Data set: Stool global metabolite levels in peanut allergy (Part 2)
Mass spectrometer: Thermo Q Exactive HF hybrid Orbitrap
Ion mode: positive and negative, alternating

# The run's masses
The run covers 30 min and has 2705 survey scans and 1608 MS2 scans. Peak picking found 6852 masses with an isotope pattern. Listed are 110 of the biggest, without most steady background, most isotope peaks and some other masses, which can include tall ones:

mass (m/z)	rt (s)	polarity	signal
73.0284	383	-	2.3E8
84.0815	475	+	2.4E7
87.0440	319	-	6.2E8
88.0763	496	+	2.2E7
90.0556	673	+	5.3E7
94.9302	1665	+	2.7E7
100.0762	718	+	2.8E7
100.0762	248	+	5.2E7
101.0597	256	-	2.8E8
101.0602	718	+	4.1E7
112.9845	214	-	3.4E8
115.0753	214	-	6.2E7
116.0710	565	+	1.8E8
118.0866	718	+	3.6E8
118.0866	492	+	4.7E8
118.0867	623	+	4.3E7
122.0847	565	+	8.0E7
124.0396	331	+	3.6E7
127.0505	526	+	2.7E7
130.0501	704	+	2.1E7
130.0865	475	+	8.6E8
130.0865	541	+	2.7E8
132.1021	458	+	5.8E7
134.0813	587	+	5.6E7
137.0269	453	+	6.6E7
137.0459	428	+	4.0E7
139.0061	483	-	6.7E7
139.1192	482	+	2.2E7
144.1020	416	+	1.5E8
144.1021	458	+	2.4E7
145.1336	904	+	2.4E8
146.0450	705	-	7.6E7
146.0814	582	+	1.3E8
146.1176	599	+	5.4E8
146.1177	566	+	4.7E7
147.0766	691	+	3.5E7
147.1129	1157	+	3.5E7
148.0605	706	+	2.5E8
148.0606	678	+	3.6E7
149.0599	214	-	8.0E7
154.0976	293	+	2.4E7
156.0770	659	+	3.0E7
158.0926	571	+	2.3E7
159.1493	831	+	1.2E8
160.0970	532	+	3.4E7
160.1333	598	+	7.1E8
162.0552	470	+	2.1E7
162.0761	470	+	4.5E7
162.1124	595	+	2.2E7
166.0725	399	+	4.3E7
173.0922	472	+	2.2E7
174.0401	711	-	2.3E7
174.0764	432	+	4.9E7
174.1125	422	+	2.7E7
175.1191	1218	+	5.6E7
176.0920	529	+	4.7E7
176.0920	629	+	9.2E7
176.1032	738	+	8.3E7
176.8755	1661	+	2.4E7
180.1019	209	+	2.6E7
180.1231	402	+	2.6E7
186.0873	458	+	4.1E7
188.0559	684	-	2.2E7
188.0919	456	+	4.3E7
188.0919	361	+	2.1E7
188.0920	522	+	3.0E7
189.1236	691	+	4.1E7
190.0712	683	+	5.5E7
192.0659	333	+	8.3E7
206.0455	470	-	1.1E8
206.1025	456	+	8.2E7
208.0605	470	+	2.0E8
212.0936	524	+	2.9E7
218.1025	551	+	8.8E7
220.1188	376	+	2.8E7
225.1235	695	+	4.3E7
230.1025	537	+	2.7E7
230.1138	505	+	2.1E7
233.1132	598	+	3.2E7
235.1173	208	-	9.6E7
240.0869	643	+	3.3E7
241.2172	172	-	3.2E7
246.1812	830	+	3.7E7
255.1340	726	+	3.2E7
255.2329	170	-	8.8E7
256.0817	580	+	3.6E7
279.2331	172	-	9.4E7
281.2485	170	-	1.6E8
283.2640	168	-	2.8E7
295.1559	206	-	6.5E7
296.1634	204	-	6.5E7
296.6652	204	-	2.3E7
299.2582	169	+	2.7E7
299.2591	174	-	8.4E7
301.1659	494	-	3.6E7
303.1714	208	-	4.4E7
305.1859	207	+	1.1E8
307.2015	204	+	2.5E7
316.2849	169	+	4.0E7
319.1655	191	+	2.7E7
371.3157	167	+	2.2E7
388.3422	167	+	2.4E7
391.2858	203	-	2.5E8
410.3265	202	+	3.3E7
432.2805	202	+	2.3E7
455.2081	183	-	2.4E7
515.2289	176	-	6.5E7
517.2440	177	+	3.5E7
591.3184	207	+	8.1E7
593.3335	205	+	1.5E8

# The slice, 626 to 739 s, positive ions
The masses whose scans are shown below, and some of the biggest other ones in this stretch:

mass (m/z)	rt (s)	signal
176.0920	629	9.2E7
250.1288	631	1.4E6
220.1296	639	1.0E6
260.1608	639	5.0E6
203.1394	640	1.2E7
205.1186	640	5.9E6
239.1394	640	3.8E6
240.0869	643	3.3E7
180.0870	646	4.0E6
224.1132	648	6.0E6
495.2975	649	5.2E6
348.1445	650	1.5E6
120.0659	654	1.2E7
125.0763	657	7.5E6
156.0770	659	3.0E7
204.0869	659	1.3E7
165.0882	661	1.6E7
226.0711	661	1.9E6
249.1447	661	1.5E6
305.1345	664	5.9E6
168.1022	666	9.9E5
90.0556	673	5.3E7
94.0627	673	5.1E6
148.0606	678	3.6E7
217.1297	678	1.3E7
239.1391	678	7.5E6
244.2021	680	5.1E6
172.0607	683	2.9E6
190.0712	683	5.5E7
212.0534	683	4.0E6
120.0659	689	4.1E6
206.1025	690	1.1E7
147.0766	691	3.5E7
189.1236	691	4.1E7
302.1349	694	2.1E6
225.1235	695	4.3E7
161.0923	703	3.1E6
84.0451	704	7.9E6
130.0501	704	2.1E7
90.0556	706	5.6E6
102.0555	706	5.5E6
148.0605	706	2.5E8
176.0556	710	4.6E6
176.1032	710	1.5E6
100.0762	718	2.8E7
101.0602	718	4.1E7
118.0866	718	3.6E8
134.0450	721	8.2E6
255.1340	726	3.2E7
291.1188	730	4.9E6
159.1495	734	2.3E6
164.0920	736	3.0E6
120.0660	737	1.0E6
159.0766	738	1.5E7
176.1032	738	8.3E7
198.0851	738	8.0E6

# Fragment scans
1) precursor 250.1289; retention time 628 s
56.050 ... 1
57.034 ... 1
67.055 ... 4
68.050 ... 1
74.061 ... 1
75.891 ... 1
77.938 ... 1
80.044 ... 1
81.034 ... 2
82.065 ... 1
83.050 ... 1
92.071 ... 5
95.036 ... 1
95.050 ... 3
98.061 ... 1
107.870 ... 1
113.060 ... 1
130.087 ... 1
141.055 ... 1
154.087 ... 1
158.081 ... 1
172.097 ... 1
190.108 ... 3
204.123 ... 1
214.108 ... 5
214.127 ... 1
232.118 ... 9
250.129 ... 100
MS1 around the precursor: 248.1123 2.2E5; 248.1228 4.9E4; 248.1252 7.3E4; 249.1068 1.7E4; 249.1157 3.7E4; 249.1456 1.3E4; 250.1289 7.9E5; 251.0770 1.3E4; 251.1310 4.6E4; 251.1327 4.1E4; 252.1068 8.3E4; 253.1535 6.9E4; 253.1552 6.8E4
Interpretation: The ion is C10H20NO6+.
Candidates, with the chance of each: voglibose, OCC(CO)NC1CC(O)(CO)C(O)C(O)C1O as [M+H-H2O]+ (0.22); OCC1=CC(NC(CO)CO)C(O)C(O)C1O as [M+H]+ (0.18); none of these (0.60)
Peaks: 56.050 = C3H6N+; 57.034 = C3H5O+; 67.055 = C5H7+; 68.050 = C4H6N+; 74.061 = C3H8NO+; 81.034 = C5H5O+; 82.065 = C5H8N+; 92.071 = C3H10NO2+; 95.050 = C6H7O+; 98.061 = C5H8NO+; 113.060 = C6H9O2+; 130.087 = C6H12NO2+; 141.055 = C7H9O3+; 154.087 = C8H12NO2+; 158.081 = C7H12NO3+; 172.097 = C8H14NO3+; 190.108 = C8H16NO4+; 204.123 = C9H18NO4+; 214.108 = C10H16NO4+; 232.118 = C10H18NO5+; 250.129 = C10H20NO6+ (precursor)

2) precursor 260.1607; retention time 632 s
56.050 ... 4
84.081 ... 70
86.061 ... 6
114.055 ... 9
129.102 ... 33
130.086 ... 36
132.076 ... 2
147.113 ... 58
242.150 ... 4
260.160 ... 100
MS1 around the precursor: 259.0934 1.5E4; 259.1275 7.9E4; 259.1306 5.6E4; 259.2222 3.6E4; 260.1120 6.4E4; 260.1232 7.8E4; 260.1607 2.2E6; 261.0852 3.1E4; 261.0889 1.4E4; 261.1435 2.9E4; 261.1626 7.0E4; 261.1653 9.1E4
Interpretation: Likely formula C11H21N3O4 ([M+H]+, ion C11H22N3O4+). Class: Carboxylic acids and derivatives.
Candidates for C11H21N3O4 [M+H]+, with the chance of each: CC(=O)NC(C)C(=O)NC(CCCCN)C(=O)O (in silico) (0.16); none of these (0.84)
Peaks: 56.050 = C3H6N+; 84.081 = C5H10N+; 86.061 = C4H8NO+; 114.055 = C5H8NO2+; 129.102 = C6H13N2O+; 130.086 = C6H12NO2+; 147.113 = C6H15N2O2+; 242.150 = C11H20N3O3+; 260.160 = C11H22N3O4+ (precursor)

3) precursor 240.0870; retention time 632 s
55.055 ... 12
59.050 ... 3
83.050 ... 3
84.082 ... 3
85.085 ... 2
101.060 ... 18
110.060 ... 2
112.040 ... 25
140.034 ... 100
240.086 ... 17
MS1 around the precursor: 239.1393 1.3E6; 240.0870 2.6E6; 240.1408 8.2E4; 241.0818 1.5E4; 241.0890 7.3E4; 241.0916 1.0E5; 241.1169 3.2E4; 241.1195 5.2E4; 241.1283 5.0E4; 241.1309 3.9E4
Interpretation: Likely formula C11H13NO5 ([M+H]+, ion C11H14NO5+). Class: Pyridines and derivatives.
Peaks: 55.055 = C4H7+; 101.060 = C5H9O2+; 112.040 = C5H6NO2+; 140.034 = C6H6NO3+; 240.086 = C11H14NO5+ (precursor)

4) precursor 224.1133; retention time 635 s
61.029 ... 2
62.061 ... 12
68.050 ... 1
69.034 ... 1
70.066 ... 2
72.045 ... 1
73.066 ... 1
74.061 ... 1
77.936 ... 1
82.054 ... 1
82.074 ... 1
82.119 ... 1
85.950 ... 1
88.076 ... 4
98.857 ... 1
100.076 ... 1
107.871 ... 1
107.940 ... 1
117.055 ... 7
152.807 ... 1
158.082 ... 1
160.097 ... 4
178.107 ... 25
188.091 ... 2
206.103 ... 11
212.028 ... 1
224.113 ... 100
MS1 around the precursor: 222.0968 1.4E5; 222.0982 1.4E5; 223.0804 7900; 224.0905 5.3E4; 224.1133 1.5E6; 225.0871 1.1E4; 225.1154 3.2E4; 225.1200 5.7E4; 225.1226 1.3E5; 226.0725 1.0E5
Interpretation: Likely formula C8H17NO6 ([M+H]+, ion C8H18NO6+). Class: Carboxylic acids and derivatives.
Candidates for C8H17NO6 [M+H]+, with the chance of each: CC(NCC(O)C(O)C(O)CO)C(=O)O (0.20); O=C(O)C(CC(O)C(O)CO)NCCO (in silico) (0.04); CC(O)C(OC(CO)OCCN)C(=O)O (0.04); none of these (0.72)
Peaks: 61.029 = C2H5O2+; 62.061 = C2H8NO+; 70.066 = C4H8N+; 72.045 = C3H6NO+; 73.066 = C4H9O+; 74.061 = C3H8NO+; 88.076 = C4H10NO+; 100.076 = C5H10NO+; 117.055 = C5H9O3+; 158.082 = C7H12NO3+; 160.097 = C7H14NO3+; 178.107 = C7H16NO4+; 188.091 = C8H14NO4+; 206.103 = C8H16NO5+; 224.113 = C8H18NO6+ (precursor)

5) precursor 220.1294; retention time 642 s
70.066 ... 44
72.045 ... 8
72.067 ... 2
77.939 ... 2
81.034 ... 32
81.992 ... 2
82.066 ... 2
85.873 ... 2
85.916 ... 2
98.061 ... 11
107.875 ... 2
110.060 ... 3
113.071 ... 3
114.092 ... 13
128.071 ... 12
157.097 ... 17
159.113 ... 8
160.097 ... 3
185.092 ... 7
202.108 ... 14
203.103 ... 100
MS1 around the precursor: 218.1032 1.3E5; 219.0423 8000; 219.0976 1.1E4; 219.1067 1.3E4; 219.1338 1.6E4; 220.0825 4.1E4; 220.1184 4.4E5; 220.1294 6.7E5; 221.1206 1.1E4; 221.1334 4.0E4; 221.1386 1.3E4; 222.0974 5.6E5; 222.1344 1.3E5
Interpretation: Likely formula C8H17N3O4 ([M+H]+, ion C8H18N3O4+).
Candidates for C8H17N3O4 [M+H]+, with the chance of each: NC(=O)NCCCC(NCCO)C(=O)O (in silico) (0.21); none of these (0.79)
Peaks: 70.066 = C4H8N+; 72.045 = C3H6NO+; 81.034 = C5H5O+; 98.061 = C5H8NO+; 114.092 = C6H12NO+; 128.071 = C6H10NO2+; 157.097 = C7H13N2O2+; 159.113 = C7H15N2O2+; 185.092 = C8H13N2O3+; 203.103 = C8H15N2O4+

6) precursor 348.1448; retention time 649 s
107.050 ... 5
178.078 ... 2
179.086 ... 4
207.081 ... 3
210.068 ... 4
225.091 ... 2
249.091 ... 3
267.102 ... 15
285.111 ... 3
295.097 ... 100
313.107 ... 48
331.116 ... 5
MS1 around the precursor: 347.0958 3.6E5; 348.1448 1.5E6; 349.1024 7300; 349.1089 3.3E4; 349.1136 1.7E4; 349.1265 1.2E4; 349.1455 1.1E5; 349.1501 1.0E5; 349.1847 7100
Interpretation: The ion is C18H22NO6+.
Peaks: 107.050 = C7H7O+; 267.102 = C17H15O3+; 295.097 = C18H15O4+; 313.107 = C18H17O5+

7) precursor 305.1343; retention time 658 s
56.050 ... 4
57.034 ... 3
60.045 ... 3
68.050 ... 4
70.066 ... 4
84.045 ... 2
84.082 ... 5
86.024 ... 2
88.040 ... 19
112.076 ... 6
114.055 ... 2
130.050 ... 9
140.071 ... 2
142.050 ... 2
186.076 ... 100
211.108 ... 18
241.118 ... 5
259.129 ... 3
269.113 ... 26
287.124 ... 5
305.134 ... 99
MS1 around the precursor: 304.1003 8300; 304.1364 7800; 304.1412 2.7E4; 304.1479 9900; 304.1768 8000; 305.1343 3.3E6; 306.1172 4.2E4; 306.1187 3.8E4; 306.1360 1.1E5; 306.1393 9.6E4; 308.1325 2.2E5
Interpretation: Likely formula C12H20N2O7 ([M+H]+, ion C12H21N2O7+).
Peaks: 84.082 = C5H10N+; 88.040 = C3H6NO2+; 112.076 = C6H10NO+; 130.050 = C5H8NO3+; 186.076 = C8H12NO4+; 211.108 = C10H15N2O3+; 241.118 = C11H17N2O4+; 269.113 = C12H17N2O5+; 287.124 = C12H19N2O6+; 305.134 = C12H21N2O7+ (precursor)

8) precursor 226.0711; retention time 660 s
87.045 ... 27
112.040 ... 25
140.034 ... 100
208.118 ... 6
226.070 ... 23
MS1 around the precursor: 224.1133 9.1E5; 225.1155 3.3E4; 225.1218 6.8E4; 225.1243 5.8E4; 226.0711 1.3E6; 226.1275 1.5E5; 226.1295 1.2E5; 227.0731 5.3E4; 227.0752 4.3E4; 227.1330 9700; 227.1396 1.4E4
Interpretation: Likely formula C10H11NO5 ([M+H]+, ion C10H12NO5+). Class: Pyridines and derivatives.
Candidates for C10H11NO5 [M+H]+, with the chance of each: O=C(O)CCCOC(=O)c1cccnc1O (in silico) (0.14); none of these (0.86)
Peaks: 87.045 = C4H7O2+; 112.040 = C5H6NO2+; 140.034 = C6H6NO3+; 226.070 = C10H12NO5+ (precursor)

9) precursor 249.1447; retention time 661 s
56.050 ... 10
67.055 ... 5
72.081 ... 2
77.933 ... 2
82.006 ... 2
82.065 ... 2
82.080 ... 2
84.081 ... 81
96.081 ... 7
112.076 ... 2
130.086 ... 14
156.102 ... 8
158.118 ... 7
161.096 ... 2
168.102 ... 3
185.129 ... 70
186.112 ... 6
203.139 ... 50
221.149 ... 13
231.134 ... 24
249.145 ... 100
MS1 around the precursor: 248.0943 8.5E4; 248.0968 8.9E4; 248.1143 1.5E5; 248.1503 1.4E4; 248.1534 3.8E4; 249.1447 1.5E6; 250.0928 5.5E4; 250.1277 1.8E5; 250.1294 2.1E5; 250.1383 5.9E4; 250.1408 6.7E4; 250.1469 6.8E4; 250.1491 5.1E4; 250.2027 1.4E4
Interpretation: Likely formula C10H20N2O5 ([M+H]+, ion C10H21N2O5+).
Peaks: 56.050 = C3H6N+; 67.055 = C5H7+; 84.081 = C5H10N+; 96.081 = C6H10N+; 130.086 = C6H12NO2+; 156.102 = C8H14NO2+; 158.118 = C8H16NO2+; 185.129 = C9H17N2O2+; 186.112 = C9H16NO3+; 203.139 = C9H19N2O3+; 231.134 = C10H19N2O4+; 249.145 = C10H21N2O5+ (precursor)

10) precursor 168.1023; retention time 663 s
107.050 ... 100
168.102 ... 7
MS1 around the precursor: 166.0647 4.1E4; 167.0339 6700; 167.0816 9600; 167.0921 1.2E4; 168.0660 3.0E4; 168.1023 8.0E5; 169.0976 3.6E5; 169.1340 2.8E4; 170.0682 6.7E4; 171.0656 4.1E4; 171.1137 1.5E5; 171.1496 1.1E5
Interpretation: The ion is C9H14NO2+.
Peaks: 107.050 = C7H7O+; 168.102 = C9H14NO2+ (precursor)

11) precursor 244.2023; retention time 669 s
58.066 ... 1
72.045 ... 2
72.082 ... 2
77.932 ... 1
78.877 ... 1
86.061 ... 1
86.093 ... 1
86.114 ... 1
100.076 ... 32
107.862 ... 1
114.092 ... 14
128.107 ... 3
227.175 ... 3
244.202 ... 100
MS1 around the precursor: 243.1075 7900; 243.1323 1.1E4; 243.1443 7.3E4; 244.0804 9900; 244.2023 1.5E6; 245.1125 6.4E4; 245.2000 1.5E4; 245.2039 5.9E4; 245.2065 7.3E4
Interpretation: Likely formula C12H25N3O2 ([M+H]+, ion C12H26N3O2+). Class: Carboxylic acids and derivatives.
Candidates for C12H25N3O2 [M+H]+, with the chance of each: CCC(=O)NCCCCNCCCNC(C)=O (in silico) (0.11); CCC(=O)NCCCNCCCCNC(C)=O (in silico) (0.05); none of these (0.84)
Peaks: 72.045 = C3H6NO+; 72.082 = C4H10N+; 100.076 = C5H10NO+; 114.092 = C6H12NO+; 128.107 = C7H14NO+; 227.175 = C12H23N2O2+; 244.202 = C12H26N3O2+ (precursor)

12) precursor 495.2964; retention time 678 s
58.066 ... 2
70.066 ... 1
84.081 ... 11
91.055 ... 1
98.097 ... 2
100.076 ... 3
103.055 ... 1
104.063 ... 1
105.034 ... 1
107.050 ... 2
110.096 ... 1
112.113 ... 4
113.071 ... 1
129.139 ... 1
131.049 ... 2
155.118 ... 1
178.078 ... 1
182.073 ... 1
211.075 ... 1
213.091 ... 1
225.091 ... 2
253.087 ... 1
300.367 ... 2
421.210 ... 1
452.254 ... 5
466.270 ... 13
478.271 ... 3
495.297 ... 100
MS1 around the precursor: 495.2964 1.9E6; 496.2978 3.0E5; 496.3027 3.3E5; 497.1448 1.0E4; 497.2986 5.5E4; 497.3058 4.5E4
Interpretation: Likely formula C28H38N4O4 ([M+H]+, ion C28H39N4O4+). Class: Macrolactams.
Candidates for C28H38N4O4 [M+H]+, with the chance of each: O=C1CC2NCCCNCCCCN(CCCN1)C(=O)CCc1ccc(O)c(c1)Oc1ccc2cc1 (in silico) (0.13); O=C1CC2NCCCNCCCCN(CCCN1)C(=O)C(Cc1ccc(O)cc1)c1cc2ccc1O (in silico) (0.04); none of these (0.83)
Peaks: 58.066 = C3H8N+; 70.066 = C4H8N+; 84.081 = C5H10N+; 91.055 = C7H7+; 98.097 = C6H12N+; 100.076 = C5H10NO+; 103.055 = C8H7+; 105.034 = C7H5O+; 107.050 = C7H7O+; 110.096 = C7H12N+; 112.113 = C7H14N+; 113.071 = C5H9N2O+; 129.139 = C7H17N2+; 131.049 = C9H7O+; 155.118 = C8H15N2O+; 211.075 = C14H11O2+; 213.091 = C14H13O2+; 225.091 = C15H13O2+; 253.087 = C16H13O3+; 452.254 = C26H34N3O4+; 466.270 = C27H36N3O4+; 478.271 = C28H36N3O4+; 495.297 = C28H39N4O4+ (precursor)

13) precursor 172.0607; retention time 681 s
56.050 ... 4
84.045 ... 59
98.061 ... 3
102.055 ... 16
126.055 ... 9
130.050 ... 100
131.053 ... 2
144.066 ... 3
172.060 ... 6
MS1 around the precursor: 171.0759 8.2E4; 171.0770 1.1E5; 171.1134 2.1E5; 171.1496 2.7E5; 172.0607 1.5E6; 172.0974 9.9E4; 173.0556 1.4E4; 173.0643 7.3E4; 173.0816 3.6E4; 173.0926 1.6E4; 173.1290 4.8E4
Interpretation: Tentatively N-acetyl-dl-glutamic acid, CC(=O)NC(CCC(=O)O)C(=O)O (C7H11NO5, [M+H-H2O]+). Class: Carboxylic acids and derivatives.
Candidates for C7H11NO5 [M+H-H2O]+, with the chance of each: N-acetyl-dl-glutamic acid, CC(=O)NC(CCC(=O)O)C(=O)O (0.64); none of these (0.36)
Peaks: 56.050 = C3H6N+; 84.045 = C4H6NO+; 102.055 = C4H8NO2+; 126.055 = C6H8NO2+; 130.050 = C5H8NO3+; 172.060 = C7H10NO4+ (precursor)

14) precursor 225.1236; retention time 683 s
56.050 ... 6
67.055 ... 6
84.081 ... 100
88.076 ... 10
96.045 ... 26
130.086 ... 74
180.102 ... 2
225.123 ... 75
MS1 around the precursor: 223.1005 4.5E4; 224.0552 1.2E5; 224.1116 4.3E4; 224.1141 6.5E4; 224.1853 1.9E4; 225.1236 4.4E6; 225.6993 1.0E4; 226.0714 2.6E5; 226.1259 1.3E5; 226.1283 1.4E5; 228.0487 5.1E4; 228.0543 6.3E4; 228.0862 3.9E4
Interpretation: The ion is C11H17N2O3+. Class: Carboxylic acids and derivatives.
Peaks: 56.050 = C3H6N+; 67.055 = C5H7+; 84.081 = C5H10N+; 88.076 = C4H10NO+; 96.045 = C5H6NO+; 130.086 = C6H12NO2+; 225.123 = C11H17N2O3+ (precursor)

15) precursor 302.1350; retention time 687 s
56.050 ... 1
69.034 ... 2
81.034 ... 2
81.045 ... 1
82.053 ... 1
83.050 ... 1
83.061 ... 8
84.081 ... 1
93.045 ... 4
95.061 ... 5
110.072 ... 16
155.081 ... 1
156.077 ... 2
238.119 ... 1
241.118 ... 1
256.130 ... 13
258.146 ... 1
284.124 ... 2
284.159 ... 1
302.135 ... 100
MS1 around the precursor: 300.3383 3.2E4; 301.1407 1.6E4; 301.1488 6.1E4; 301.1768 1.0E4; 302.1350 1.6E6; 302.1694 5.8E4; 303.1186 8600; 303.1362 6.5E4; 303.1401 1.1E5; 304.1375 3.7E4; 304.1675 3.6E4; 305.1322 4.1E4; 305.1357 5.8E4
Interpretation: Likely formula C12H19N3O6 ([M+H]+, ion C12H20N3O6+). Class: Carboxylic acids and derivatives.
Peaks: 56.050 = C3H6N+; 69.034 = C4H5O+; 81.034 = C5H5O+; 81.045 = C4H5N2+; 83.050 = C5H7O+; 83.061 = C4H7N2+; 93.045 = C5H5N2+; 95.061 = C5H7N2+; 110.072 = C5H8N3+; 156.077 = C6H10N3O2+; 241.118 = C11H17N2O4+; 256.130 = C11H18N3O4+; 258.146 = C11H20N3O4+; 284.124 = C12H18N3O5+; 302.135 = C12H20N3O6+ (precursor)

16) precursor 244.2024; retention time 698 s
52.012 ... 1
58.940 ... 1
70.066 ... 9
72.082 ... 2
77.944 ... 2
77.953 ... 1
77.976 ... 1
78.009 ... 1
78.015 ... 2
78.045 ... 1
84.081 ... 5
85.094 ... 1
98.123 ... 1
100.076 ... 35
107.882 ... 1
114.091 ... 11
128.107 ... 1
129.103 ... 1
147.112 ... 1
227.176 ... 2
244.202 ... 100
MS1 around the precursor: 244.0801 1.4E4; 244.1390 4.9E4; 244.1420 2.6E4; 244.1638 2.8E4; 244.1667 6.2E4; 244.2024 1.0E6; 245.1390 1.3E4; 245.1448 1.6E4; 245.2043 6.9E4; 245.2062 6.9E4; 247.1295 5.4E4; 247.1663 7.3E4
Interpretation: Likely formula C12H25N3O2 ([M+H]+, ion C12H26N3O2+). Class: Carboxylic acids and derivatives.
Candidates for C12H25N3O2 [M+H]+, with the chance of each: CCC(=O)NCCCCNCCCNC(C)=O (in silico) (0.17); CCC(=O)NCCCNCCCCNC(C)=O (in silico) (0.04); none of these (0.79)
Peaks: 70.066 = C4H8N+; 72.082 = C4H10N+; 84.081 = C5H10N+; 100.076 = C5H10NO+; 114.091 = C6H12NO+; 227.176 = C12H23N2O2+; 244.202 = C12H26N3O2+ (precursor)

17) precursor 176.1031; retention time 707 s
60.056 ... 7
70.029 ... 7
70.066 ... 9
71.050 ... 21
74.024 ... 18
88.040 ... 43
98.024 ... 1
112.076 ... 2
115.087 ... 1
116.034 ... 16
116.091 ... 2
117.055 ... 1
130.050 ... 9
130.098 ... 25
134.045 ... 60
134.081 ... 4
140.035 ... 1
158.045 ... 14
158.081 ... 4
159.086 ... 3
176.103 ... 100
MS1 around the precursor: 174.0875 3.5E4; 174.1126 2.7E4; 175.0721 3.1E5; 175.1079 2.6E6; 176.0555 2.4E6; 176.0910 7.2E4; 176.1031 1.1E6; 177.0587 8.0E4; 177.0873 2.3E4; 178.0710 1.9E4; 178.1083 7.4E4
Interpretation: Likely formula C6H13N3O3 ([M+H]+, ion C6H14N3O3+). The spectrum may be mixed.
Candidates for C6H13N3O3 [M+H]+, with the chance of each: 5-Guanidino-2-hydroxypentanoic acid, N=C(N)NCCCC(O)C(=O)O (0.41); none of these (0.59)
Peaks: 70.029 = C3H4NO+; 70.066 = C4H8N+; 71.050 = C4H7O+; 74.024 = C2H4NO2+; 88.040 = C3H6NO2+; 116.034 = C4H6NO3+; 130.050 = C5H8NO3+; 130.098 = C5H12N3O+; 134.081 = C5H12NO3+; 176.103 = C6H14N3O3+ (precursor)

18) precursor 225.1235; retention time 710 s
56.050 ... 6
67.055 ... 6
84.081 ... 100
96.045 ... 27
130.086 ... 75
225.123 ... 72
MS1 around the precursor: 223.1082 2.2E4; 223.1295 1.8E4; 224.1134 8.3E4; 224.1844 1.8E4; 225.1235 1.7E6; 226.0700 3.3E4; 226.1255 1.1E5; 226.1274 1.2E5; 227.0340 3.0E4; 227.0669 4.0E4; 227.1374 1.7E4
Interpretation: The ion is C11H17N2O3+. Class: Carboxylic acids and derivatives.
Peaks: 56.050 = C3H6N+; 67.055 = C5H7+; 84.081 = C5H10N+; 96.045 = C5H6NO+; 130.086 = C6H12NO2+; 225.123 = C11H17N2O3+ (precursor)

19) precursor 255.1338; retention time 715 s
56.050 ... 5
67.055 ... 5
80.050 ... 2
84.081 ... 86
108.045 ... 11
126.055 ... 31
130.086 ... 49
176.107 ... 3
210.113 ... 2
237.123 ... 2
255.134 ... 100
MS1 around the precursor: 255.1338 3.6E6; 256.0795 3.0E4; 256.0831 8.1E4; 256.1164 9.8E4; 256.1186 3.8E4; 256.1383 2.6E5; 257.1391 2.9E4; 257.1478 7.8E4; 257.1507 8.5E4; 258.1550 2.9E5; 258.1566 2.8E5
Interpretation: Likely formula C12H18N2O4 ([M+H]+, ion C12H19N2O4+). Class: Carboxylic acids and derivatives.
Candidates, with the chance of each: NC(CCCC[n+]1cc(O)cc(CO)c1)C(=O)O as [M]+ (0.12); Pyridosine, Cc1cc(=O)c(O)cn1CCCCC(N)C(=O)O as [M+H]+ (0.10); Cc1c(O)c(=O)ccn1CCCCC(N)C(=O)O as [M+H]+ (0.04); none of these (0.74)
Peaks: 56.050 = C3H6N+; 67.055 = C5H7+; 84.081 = C5H10N+; 108.045 = C6H6NO+; 126.055 = C6H8NO2+; 130.086 = C6H12NO2+; 255.134 = C12H19N2O4+ (precursor)

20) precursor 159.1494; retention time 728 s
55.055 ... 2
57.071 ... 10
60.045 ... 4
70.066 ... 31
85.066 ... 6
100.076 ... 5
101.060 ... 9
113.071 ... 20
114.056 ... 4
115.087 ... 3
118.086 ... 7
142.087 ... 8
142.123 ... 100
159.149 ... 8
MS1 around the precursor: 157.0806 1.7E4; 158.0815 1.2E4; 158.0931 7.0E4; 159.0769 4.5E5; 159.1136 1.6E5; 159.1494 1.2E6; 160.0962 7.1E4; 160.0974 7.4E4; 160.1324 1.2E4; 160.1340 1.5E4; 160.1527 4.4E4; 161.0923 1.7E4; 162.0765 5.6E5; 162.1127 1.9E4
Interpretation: Tentative composition C8H19N2O+. The call may need more than this one scan.
Peaks: 57.071 = C4H9+; 70.066 = C4H8N+; 85.066 = C5H9O+; 100.076 = C5H10NO+; 142.123 = C8H16NO+; 159.149 = C8H19N2O+ (precursor)

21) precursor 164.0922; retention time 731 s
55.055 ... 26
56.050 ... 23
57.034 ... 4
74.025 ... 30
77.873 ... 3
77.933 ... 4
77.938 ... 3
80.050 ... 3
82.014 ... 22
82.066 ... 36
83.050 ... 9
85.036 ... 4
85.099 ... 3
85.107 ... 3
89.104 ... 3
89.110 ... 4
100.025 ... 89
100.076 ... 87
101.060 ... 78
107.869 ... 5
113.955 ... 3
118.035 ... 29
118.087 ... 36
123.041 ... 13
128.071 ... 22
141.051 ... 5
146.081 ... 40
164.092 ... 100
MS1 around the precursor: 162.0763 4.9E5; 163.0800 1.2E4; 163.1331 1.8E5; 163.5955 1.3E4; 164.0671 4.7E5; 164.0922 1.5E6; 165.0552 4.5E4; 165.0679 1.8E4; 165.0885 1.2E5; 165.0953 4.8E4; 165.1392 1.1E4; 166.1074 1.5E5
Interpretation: Likely formula C6H13NO4 ([M+H]+, ion C6H14NO4+). Class: Carboxylic acids and derivatives.
Candidates for C6H13NO4 [M+H]+, with the chance of each: 2-amino-5,6-dihydroxyhexanoic acid, NC(CCC(O)CO)C(=O)O (0.15); 2-amino-6,6-dihydroxyhexanoic acid, NC(CCCC(O)O)C(=O)O (0.06); none of these (0.79)
Peaks: 55.055 = C4H7+; 56.050 = C3H6N+; 57.034 = C3H5O+; 74.025 = C2H4NO2+; 82.066 = C5H8N+; 83.050 = C5H7O+; 100.076 = C5H10NO+; 101.060 = C5H9O2+; 118.087 = C5H12NO2+; 128.071 = C6H10NO2+; 146.081 = C6H12NO3+; 164.092 = C6H14NO4+ (precursor)

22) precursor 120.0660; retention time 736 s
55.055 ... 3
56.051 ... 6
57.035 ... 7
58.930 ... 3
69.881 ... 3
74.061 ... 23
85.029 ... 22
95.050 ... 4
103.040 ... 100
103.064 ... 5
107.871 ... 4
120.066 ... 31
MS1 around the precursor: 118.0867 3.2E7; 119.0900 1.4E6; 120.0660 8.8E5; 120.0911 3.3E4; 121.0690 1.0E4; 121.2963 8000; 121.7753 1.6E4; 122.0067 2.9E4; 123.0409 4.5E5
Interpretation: The ion is C4H10NO3+.
Candidates for C4H9NO3 [M+H]+, with the chance of each: 2-hydroxy-4-aminobutanoate, NCCC(O)C(=O)O (0.10); none of these (0.90)
Peaks: 56.051 = C3H6N+; 57.035 = C3H5O+; 74.061 = C3H8NO+; 85.029 = C4H5O2+; 103.040 = C4H7O3+; 120.066 = C4H10NO3+ (precursor)

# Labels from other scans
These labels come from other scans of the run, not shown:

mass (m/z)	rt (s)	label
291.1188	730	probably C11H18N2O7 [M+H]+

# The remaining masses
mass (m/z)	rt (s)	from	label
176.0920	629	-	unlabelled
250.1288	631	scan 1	C10H20NO6+
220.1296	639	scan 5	probably C8H17N3O4 [M+H]+
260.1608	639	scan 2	probably C11H21N3O4 [M+H]+
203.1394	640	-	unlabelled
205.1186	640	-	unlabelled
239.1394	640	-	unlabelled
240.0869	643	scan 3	probably C11H13NO5 [M+H]+
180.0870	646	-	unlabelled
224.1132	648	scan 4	probably C8H17NO6 [M+H]+
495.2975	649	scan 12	probably C28H38N4O4 [M+H]+
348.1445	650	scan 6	C18H22NO6+
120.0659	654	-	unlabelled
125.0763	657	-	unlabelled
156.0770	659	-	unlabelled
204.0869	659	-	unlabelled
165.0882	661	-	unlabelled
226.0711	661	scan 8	probably C10H11NO5 [M+H]+
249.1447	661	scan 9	probably C10H20N2O5 [M+H]+
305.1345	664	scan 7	probably C12H20N2O7 [M+H]+
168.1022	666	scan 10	C9H14NO2+
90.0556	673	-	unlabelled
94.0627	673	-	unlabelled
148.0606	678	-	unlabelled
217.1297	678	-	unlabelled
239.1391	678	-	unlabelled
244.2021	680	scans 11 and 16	probably C12H25N3O2 [M+H]+
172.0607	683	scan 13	tentatively N-acetyl-dl-glutamic acid, C7H11NO5 [M+H-H2O]+
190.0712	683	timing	probably [M+H]+ of the molecule that gives 172.0607 (tentatively N-acetyl-dl-glutamic acid)
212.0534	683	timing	probably [M+Na]+ of the molecule that gives 172.0607 (tentatively N-acetyl-dl-glutamic acid)
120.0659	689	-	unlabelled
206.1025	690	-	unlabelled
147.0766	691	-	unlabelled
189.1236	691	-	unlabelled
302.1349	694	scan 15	probably C12H19N3O6 [M+H]+
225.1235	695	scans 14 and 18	C11H17N2O3+
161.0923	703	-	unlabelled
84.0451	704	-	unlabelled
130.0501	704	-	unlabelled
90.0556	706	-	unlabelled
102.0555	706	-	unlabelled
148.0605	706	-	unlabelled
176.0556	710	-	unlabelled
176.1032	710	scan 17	probably C6H13N3O3 [M+H]+ (the spectrum may be mixed)
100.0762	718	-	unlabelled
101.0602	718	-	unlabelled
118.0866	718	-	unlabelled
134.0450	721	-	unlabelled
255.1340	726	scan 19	probably C12H18N2O4 [M+H]+
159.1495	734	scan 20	tentatively C8H19N2O+
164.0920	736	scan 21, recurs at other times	probably C6H13NO4 [M+H]+ (perhaps background, or a peak's tail)
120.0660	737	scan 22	C4H10NO3+
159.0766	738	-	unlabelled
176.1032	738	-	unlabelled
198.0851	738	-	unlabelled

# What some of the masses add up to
- At 683 s, 3 masses probably come from one molecule, tentatively N-acetyl-dl-glutamic acid (C7H11NO5): 172.0607 [M+H-H2O]+, 190.0712 [M+H]+ and 212.0534 [M+Na]+.